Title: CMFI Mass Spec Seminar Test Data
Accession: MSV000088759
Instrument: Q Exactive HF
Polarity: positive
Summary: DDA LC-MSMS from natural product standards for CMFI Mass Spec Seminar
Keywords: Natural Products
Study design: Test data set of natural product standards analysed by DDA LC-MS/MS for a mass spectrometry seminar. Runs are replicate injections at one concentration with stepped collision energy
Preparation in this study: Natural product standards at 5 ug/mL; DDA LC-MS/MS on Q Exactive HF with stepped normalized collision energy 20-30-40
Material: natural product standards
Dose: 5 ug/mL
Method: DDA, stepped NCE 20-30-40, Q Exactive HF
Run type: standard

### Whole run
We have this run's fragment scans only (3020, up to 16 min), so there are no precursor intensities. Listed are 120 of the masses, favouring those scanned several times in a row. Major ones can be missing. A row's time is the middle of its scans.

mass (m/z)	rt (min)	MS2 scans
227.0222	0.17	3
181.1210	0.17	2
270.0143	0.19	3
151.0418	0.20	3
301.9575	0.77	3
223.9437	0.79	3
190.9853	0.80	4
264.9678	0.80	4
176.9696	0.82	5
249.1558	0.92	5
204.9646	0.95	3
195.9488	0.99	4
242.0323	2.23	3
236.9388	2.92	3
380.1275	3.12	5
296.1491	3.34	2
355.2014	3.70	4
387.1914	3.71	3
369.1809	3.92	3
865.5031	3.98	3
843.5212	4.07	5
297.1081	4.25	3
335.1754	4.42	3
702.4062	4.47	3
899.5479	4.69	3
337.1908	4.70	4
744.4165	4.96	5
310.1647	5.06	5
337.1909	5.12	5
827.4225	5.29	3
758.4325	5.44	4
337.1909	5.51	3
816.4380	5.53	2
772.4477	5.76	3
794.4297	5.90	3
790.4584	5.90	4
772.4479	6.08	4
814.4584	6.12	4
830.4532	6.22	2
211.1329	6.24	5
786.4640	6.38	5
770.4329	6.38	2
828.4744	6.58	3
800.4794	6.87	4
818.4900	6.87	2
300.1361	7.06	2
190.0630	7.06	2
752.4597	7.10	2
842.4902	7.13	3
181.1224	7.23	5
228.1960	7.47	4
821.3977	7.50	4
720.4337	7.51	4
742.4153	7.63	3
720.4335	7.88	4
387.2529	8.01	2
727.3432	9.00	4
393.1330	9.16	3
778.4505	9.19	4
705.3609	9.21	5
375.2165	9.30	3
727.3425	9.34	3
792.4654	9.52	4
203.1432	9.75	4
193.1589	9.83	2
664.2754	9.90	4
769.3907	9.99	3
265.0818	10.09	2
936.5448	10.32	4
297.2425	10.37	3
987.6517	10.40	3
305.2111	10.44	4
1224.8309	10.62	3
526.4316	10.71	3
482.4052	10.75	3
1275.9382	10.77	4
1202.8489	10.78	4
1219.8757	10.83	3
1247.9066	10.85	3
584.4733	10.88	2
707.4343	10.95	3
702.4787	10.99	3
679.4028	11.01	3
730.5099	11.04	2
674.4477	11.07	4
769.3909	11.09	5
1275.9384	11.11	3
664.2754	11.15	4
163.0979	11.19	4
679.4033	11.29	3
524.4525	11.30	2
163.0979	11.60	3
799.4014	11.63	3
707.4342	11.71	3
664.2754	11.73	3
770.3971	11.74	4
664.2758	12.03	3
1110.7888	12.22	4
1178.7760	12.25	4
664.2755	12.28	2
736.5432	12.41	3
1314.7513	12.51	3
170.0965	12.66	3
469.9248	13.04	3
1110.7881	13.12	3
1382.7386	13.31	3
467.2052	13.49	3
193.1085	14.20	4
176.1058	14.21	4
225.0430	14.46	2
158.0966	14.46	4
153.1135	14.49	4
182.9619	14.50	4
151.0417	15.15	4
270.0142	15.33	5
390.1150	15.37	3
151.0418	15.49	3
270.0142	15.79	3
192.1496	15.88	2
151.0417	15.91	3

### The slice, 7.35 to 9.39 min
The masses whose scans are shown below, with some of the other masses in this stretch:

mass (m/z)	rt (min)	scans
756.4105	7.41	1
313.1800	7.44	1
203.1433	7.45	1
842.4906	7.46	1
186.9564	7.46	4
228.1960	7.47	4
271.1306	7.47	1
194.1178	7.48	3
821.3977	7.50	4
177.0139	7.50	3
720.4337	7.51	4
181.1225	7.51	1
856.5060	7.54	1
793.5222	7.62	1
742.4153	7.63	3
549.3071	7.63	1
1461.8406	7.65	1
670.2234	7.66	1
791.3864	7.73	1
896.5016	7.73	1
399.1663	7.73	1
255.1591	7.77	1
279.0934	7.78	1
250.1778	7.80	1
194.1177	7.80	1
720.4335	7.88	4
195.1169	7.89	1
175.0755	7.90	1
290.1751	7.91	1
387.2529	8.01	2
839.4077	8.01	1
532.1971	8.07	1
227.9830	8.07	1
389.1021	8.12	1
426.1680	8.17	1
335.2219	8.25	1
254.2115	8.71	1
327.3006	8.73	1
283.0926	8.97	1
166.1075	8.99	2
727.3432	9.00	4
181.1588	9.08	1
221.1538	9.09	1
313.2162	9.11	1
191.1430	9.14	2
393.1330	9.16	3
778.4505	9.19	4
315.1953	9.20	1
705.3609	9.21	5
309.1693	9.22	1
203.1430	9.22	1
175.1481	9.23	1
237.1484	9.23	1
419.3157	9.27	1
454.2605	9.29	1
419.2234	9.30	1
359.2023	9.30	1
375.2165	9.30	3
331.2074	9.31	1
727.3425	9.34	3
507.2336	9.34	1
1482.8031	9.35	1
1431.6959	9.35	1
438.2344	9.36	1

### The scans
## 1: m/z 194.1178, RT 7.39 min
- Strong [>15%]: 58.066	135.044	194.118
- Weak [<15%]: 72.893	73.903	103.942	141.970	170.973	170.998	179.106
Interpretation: Mass differences fit C3H9N to 135.044. Tentative composition C11H16NO2+. This spectrum alone may not be enough to confirm it. Estimated probability 0.72.
Possible structures for C11H15NO2 [M+H]+ (probability):
17% Butyl 4-aminobenzoate, CCCCOC(=O)c1ccc(N)cc1
83% not listed

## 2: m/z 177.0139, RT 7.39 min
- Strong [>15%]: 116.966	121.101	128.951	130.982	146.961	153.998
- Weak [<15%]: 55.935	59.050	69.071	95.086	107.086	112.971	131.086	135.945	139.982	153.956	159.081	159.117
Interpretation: Reads as inorganic or metal-containing ion. A better scan would help confirm this. Estimated probability 0.78.

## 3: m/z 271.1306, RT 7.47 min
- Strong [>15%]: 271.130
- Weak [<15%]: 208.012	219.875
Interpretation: The ion is C15H20NaO3+. This ion alone may not settle the call.

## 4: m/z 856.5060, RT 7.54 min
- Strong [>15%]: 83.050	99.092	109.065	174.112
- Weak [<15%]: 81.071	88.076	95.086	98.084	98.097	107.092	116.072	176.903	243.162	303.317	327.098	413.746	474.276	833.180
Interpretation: Assigned ions: 174.112 C8H16NO3+, 109.065 C7H9O+, 95.086 C7H11+, 88.076 C4H10NO+, 83.050 C5H7O+, 81.071 C6H9+. [M+H]+ of C44H73NO15; a weak lead is CCCC(=O)OC1CC(=O)OC(C)CC=CC=CC(O)C(C)CC(CC=O)C(OC2OC(C)C(OC3CC(C)(O)C(OC(=O)CC(C)C)C(C)O3)C(N(C)C)C2O)C1OC or something close to it. Estimated probability 0.52. Likely class: Carboxylic acids and derivatives.

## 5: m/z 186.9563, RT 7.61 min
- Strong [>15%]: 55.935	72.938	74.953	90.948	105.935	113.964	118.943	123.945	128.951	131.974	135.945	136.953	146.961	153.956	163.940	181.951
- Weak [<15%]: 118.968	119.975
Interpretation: Reads as inorganic or metal-containing ion. Estimated probability 0.80.

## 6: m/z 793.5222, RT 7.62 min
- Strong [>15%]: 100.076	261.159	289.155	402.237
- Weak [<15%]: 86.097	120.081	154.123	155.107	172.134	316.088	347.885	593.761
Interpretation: Fragments: 289.155 C16H21N2O3+, 261.159 C15H21N2O2+, 100.076 C5H10NO+, 86.097 C5H12N+. Tentative composition C44H69N6O7+. Estimated probability 0.88. Likely class: Carboxylic acids and derivatives.

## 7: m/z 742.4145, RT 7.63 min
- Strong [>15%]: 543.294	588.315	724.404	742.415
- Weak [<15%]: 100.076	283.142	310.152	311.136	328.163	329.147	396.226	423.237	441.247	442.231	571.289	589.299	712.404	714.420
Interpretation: Mass differences fit H2O to 724.404. [M+Na]+ of C40H57N5O7; probably Carfilzomib, CC(C)CC(NC(=O)C(CCc1ccccc1)NC(=O)CN1CCOCC1)C(=O)NC(Cc1ccccc1)C(=O)NC(CC(C)C)C(=O)C1(C)CO1 or a near isomer. Estimated probability 0.75. Likely class: Polypeptides.

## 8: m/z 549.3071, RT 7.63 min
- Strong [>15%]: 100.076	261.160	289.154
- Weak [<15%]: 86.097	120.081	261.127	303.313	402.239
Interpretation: Assigned product ions: 289.154 C16H21N2O3+, 261.160 C15H21N2O2+, 100.076 C5H10NO+. Tentative composition C31H41N4O5+. Estimated probability 0.76.
Possible structures for C31H42N4O6 [M+H-H2O]+ (probability):
21% CC(C)CC(NC(=O)C(CCc1ccccc1)NC(=O)CN1CCOCC1)C(=O)NC(Cc1ccccc1)C(=O)O
79% not listed

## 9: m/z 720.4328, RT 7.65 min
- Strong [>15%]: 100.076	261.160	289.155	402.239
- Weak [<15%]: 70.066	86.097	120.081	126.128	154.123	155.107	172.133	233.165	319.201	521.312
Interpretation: Fragment formulas: 402.239 C22H32N3O4+, 289.155 C16H21N2O3+, 261.160 C15H21N2O2+, 120.081 C8H10N+, 100.076 C5H10NO+, 86.097 C5H12N+. [M+H]+ of C40H57N5O7; probably Carfilzomib, CC(C)CC(NC(=O)C(CCc1ccccc1)NC(=O)CN1CCOCC1)C(=O)NC(Cc1ccccc1)C(=O)NC(CC(C)C)C(=O)C1(C)CO1 or a near isomer. Estimated probability 0.80. Likely class: Polypeptides.

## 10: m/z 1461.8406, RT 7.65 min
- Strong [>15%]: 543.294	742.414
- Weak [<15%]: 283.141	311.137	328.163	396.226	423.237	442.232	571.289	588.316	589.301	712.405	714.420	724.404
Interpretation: Appears at about the same time as scan 7, and together they fit one molecule, C40H57N5O7, as [M+Na]+ there and [2M+Na]+ here. So this ion is probably C80H114N10NaO14+.

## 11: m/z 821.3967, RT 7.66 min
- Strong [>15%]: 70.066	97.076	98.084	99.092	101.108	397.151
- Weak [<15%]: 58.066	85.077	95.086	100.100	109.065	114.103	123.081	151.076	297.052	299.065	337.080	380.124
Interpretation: Assigned product ions: 101.108 C5H13N2+, 99.092 C5H11N2+, 97.076 C5H9N2+, 70.066 C4H8N+. Tentatively COC1C=COC2(C)Oc3c(C)c(O)c4c(c3C2=O)C(=O)C(C=NN2CCN(C)CC2)=C(NC(=O)C(C)=CC=CC(C)C(O)C(C)C(O)C(C)C(OC(C)=O)C1C)C4=O (C43H56N4O12, [M+H]+). Estimated probability 0.55. Likely class: Naphthofurans.
Possible structures for C43H56N4O12 [M+H]+ (probability):
55% COC1C=COC2(C)Oc3c(C)c(O)c4c(c3C2=O)C(=O)C(C=NN2CCN(C)CC2)=C(NC(=O)C(C)=CC=CC(C)C(O)C(C)C(O)C(C)C(OC(C)=O)C1C)C4=O
45% not listed

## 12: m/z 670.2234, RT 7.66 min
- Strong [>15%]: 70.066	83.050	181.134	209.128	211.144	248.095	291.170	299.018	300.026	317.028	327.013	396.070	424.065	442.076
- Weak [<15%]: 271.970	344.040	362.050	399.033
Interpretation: Peaks explained: 424.065 C21H19BrN3O2+, 327.013 C16H12BrN2O+, 317.028 C15H14BrN2O+, 299.018 C15H12BrN2+, 291.170 C16H23N2O3+, 70.066 C4H8N+. [M+H]+ of C32H40BrN5O6; a weak lead is CC(C)CC1C(=O)N2CCCC2C2(O)OC(NC(=O)C3(O)C=C4c5cccc6[nH]c(Br)c(c56)CC4N(C)C3)(C(C)C)C(=O)N12 or something close to it. Estimated probability 0.52. Likely class: Ergoline and derivatives.
Possible structures for C32H40BrN5O6 [M+H]+ (probability):
26% CC(C)CC1C(=O)N2CCCC2C2(O)OC(NC(=O)C3(O)C=C4c5cccc6[nH]c(Br)c(c56)CC4N(C)C3)(C(C)C)C(=O)N12
6% CCC(C)C1C(=O)N2CCCC2C2(O)OC(NC(=O)C3(O)C=C4c5cccc6[nH]c(Br)c(c56)CC4N(C)C3)(C(C)C)C(=O)N12 (in silico)
68% not listed

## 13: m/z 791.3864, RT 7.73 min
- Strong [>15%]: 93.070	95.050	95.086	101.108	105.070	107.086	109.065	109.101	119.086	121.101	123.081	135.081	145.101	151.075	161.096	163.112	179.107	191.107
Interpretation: Assigned ions: 163.112 C11H15O+, 151.075 C9H11O2+, 95.086 C7H11+. [M+H]+ of C42H54N4O11; a weak lead is COC1C=COC2(C)Oc3c(C)c(O)c4c(O)c(c5c(c4c3C2=O)=NC2(CCNCC2)N=5)NC(=O)C(C)=CC=CC(C)C(O)C(C)C(O)C(C)C(OC(C)=O)C1C or something close to it. Estimated probability 0.52.

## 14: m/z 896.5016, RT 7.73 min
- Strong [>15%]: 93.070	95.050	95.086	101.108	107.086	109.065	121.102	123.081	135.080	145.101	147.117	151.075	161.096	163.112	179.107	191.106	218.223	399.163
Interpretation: Fragments with one fitting formula: 163.112 C11H15O+, 151.075 C9H11O2+, 123.081 C8H11O+, 107.086 C8H11+, 95.086 C7H11+. No formula scored well. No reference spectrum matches.

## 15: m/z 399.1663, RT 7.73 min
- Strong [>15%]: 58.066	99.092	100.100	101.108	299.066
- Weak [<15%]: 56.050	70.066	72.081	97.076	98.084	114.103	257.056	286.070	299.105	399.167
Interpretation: Fragments with one fitting formula: 101.108 C5H13N2+, 99.092 C5H11N2+, 97.076 C5H9N2+. No formula scored well. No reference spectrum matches.

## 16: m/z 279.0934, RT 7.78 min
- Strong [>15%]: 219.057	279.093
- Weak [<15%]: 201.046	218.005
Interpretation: Mass differences fit C6H6 to 201.046. Tentative composition C18H16OP+. A better scan would help confirm this.

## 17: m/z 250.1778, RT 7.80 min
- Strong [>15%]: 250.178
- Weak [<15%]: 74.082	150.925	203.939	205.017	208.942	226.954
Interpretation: The ion is C13H25NNaO2+. This ion alone may not settle the call.

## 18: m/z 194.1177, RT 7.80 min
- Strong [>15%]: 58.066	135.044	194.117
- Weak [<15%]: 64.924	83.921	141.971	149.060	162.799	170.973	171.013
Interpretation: Mass differences fit C3H9N to 135.044. Fragment formulas: 149.060 C9H9O2+, 135.044 C8H7O2+, 58.066 C3H8N+. [M]+ of C11H16NO2; a weak lead is (4-carboxyphenyl)methyl-trimethylazanium, C[N+](C)(C)Cc1ccc(C(=O)O)cc1 or something close to it. Estimated probability 0.52.
Possible structures for C11H16NO2 [M]+ (probability):
39% (4-carboxyphenyl)methyl-trimethylazanium, C[N+](C)(C)Cc1ccc(C(=O)O)cc1
6% (3-carboxyphenyl)methyl-trimethylazanium, C[N+](C)(C)Cc1cccc(C(=O)O)c1
55% not listed

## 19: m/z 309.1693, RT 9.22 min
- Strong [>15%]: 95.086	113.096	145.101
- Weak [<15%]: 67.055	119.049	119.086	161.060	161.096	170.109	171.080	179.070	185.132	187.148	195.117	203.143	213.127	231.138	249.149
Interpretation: Fragment formulas: 145.101 C11H13+, 113.096 C7H13O+, 95.086 C7H11+. Likely formula C17H24O5 ([M+H]+, ion C17H25O5+). Estimated probability 0.78.

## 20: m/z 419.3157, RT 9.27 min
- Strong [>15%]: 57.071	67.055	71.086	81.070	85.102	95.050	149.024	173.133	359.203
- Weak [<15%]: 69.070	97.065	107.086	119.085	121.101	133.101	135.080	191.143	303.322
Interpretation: Fragments: 149.024 C8H5O3+, 95.050 C6H7O+, 85.102 C6H13+, 71.086 C5H11+, 67.055 C5H7+, 57.071 C4H9+. Tentative composition C26H43O4+. Estimated probability 0.82.

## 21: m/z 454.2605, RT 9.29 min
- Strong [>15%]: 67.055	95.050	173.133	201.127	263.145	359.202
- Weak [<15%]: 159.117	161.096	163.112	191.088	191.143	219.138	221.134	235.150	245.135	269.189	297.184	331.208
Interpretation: Fragments with one fitting formula: 173.133 C13H17+, 163.112 C11H15O+, 159.117 C12H15+, 95.050 C6H7O+. No formula scored well. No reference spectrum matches.

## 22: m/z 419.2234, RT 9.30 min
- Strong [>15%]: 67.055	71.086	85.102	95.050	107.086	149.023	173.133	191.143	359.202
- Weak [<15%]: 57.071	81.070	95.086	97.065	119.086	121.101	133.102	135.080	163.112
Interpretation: Mass differences fit C2H4O2 to 359.202. Fragments with one fitting formula: 173.133 C13H17+, 135.080 C9H11O+, 121.101 C9H13+, 107.086 C8H11+, 95.050 C6H7O+. No formula scored well. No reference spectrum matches.

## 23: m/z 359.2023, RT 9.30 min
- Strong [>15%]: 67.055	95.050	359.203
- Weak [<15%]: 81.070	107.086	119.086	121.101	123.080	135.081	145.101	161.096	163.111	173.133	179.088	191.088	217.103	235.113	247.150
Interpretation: Fragments with one fitting formula: 173.133 C13H17+, 161.096 C11H13O+, 123.080 C8H11O+, 107.086 C8H11+, 95.050 C6H7O+. No formula scored well. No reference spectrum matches.

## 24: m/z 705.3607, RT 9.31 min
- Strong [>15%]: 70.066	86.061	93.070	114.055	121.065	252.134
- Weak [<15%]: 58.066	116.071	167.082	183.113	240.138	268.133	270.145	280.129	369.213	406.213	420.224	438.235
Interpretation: Assigned ions: 252.134 C12H18N3O3+, 121.065 C8H9O+, 114.055 C5H8NO2+. [M+H]+ of C37H48N6O8; a weak lead is Antibiotic A-54556B, CC=CC=CC=CC(=O)NC(Cc1ccccc1)C(=O)NC1COC(=O)C2CCCN2C(=O)C(C)NC(=O)C(C)N(C)C(=O)C2CCCN2C1=O or something close to it. Estimated probability 0.70. Likely class: Peptidomimetics.

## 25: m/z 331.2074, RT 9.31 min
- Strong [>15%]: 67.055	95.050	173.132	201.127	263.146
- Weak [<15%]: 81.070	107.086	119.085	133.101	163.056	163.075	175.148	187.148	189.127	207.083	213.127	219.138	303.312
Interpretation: Mass differences fit C5H8 to 263.146. Fragments with one fitting formula: 173.132 C13H17+, 119.085 C9H11+, 107.086 C8H11+, 95.050 C6H7O+, 81.070 C6H9+. No formula scored well. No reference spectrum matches.

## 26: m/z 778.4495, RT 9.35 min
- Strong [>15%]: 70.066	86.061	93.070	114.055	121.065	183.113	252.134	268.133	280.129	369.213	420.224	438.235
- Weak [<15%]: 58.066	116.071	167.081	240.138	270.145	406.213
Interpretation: Fragments with one fitting formula: 121.065 C8H9O+, 116.071 C5H10NO2+, 114.055 C5H8NO2+, 93.070 C7H9+, 86.061 C4H8NO+. No formula scored well. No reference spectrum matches.

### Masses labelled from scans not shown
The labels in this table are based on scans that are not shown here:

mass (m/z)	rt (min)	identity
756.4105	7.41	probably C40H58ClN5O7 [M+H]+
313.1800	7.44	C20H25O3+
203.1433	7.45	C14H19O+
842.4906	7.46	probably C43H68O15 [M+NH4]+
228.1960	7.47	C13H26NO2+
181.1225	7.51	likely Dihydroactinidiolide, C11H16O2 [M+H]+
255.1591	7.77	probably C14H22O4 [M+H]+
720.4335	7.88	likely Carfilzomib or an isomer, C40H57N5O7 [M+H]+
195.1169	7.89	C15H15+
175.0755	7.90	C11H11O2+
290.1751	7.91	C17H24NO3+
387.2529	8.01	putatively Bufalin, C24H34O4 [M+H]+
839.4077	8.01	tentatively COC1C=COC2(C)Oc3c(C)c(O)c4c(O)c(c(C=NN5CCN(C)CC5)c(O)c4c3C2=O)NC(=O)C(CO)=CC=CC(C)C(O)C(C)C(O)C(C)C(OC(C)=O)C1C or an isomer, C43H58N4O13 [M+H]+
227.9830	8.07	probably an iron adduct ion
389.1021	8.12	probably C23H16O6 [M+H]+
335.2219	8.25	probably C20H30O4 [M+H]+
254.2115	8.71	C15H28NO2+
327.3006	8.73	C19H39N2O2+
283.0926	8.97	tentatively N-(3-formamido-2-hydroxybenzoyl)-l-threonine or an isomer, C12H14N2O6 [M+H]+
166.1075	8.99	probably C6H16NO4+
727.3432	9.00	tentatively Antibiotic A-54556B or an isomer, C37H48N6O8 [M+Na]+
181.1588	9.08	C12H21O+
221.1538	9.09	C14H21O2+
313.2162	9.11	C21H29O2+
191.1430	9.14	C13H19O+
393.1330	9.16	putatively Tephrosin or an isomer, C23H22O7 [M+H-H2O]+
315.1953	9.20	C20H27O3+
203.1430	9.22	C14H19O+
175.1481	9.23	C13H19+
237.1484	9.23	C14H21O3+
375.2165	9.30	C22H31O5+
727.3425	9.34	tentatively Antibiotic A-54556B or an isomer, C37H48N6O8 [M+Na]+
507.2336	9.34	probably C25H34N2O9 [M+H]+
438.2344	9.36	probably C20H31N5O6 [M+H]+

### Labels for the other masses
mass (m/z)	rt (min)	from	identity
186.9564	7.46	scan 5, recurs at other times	probably an inorganic or metal-containing ion (perhaps background, or a peak's tail)
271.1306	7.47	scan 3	probably C15H20NaO3+
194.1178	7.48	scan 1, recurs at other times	tentatively C11H16NO2+ (perhaps background, or a peak's tail)
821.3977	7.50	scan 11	tentatively COC1C=COC2(C)Oc3c(C)c(O)c4c(c3C2=O)C(=O)C(C=NN2CCN(C)CC2)=C(NC(=O)C(C)=CC=CC(C)C(O)C(C)C(O)C(C)C(OC(C)=O)C1C)C4=O, C43H56N4O12 [M+H]+
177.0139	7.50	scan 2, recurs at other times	probably an inorganic or metal-containing ion (perhaps background, or a peak's tail)
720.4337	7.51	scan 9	likely Carfilzomib or an isomer, C40H57N5O7 [M+H]+
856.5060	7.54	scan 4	tentatively CCCC(=O)OC1CC(=O)OC(C)CC=CC=CC(O)C(C)CC(CC=O)C(OC2OC(C)C(OC3CC(C)(O)C(OC(=O)CC(C)C)C(C)O3)C(N(C)C)C2O)C1OC or an isomer, C44H73NO15 [M+H]+
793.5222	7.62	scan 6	tentatively C44H69N6O7+
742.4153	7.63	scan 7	likely Carfilzomib or an isomer, C40H57N5O7 [M+Na]+
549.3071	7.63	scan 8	tentatively C31H41N4O5+
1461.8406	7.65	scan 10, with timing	probably [2M+Na]+ of the molecule that gives 742.4153 (likely Carfilzomib or an isomer)
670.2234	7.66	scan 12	tentatively CC(C)CC1C(=O)N2CCCC2C2(O)OC(NC(=O)C3(O)C=C4c5cccc6[nH]c(Br)c(c56)CC4N(C)C3)(C(C)C)C(=O)N12 or an isomer, C32H40BrN5O6 [M+H]+
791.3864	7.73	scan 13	tentatively COC1C=COC2(C)Oc3c(C)c(O)c4c(O)c(c5c(c4c3C2=O)=NC2(CCNCC2)N=5)NC(=O)C(C)=CC=CC(C)C(O)C(C)C(O)C(C)C(OC(C)=O)C1C or an isomer, C42H54N4O11 [M+H]+
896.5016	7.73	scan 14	unknown
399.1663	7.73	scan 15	unknown
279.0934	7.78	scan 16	tentatively C18H16OP+
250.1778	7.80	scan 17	probably C13H25NNaO2+
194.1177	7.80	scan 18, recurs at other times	tentatively (4-carboxyphenyl)methyl-trimethylazanium or an isomer, C11H16NO2 [M]+, usually a lab contaminant (perhaps background, or a peak's tail)
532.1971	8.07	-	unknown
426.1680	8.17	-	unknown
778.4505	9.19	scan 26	unknown
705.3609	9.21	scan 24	tentatively Antibiotic A-54556B or an isomer, C37H48N6O8 [M+H]+
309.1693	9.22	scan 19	probably C17H24O5 [M+H]+
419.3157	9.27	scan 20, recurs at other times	tentatively C26H43O4+ (perhaps background, or a peak's tail)
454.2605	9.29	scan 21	unknown
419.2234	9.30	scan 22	unknown
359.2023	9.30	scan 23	unknown
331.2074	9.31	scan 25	unknown
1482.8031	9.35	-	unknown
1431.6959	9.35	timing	probably [2M+Na]+ of the molecule that gives 727.3425 (tentatively Antibiotic A-54556B or an isomer)

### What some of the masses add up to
- At 7.63 min, 2 masses probably come from one molecule, likely Carfilzomib or an isomer (C40H57N5O7): 742.4153 [M+Na]+ and 1461.8406 [2M+Na]+.
- At 9.34 min, 2 masses probably come from one molecule, tentatively Antibiotic A-54556B or an isomer (C37H48N6O8): 727.3425 [M+Na]+ and 1431.6959 [2M+Na]+.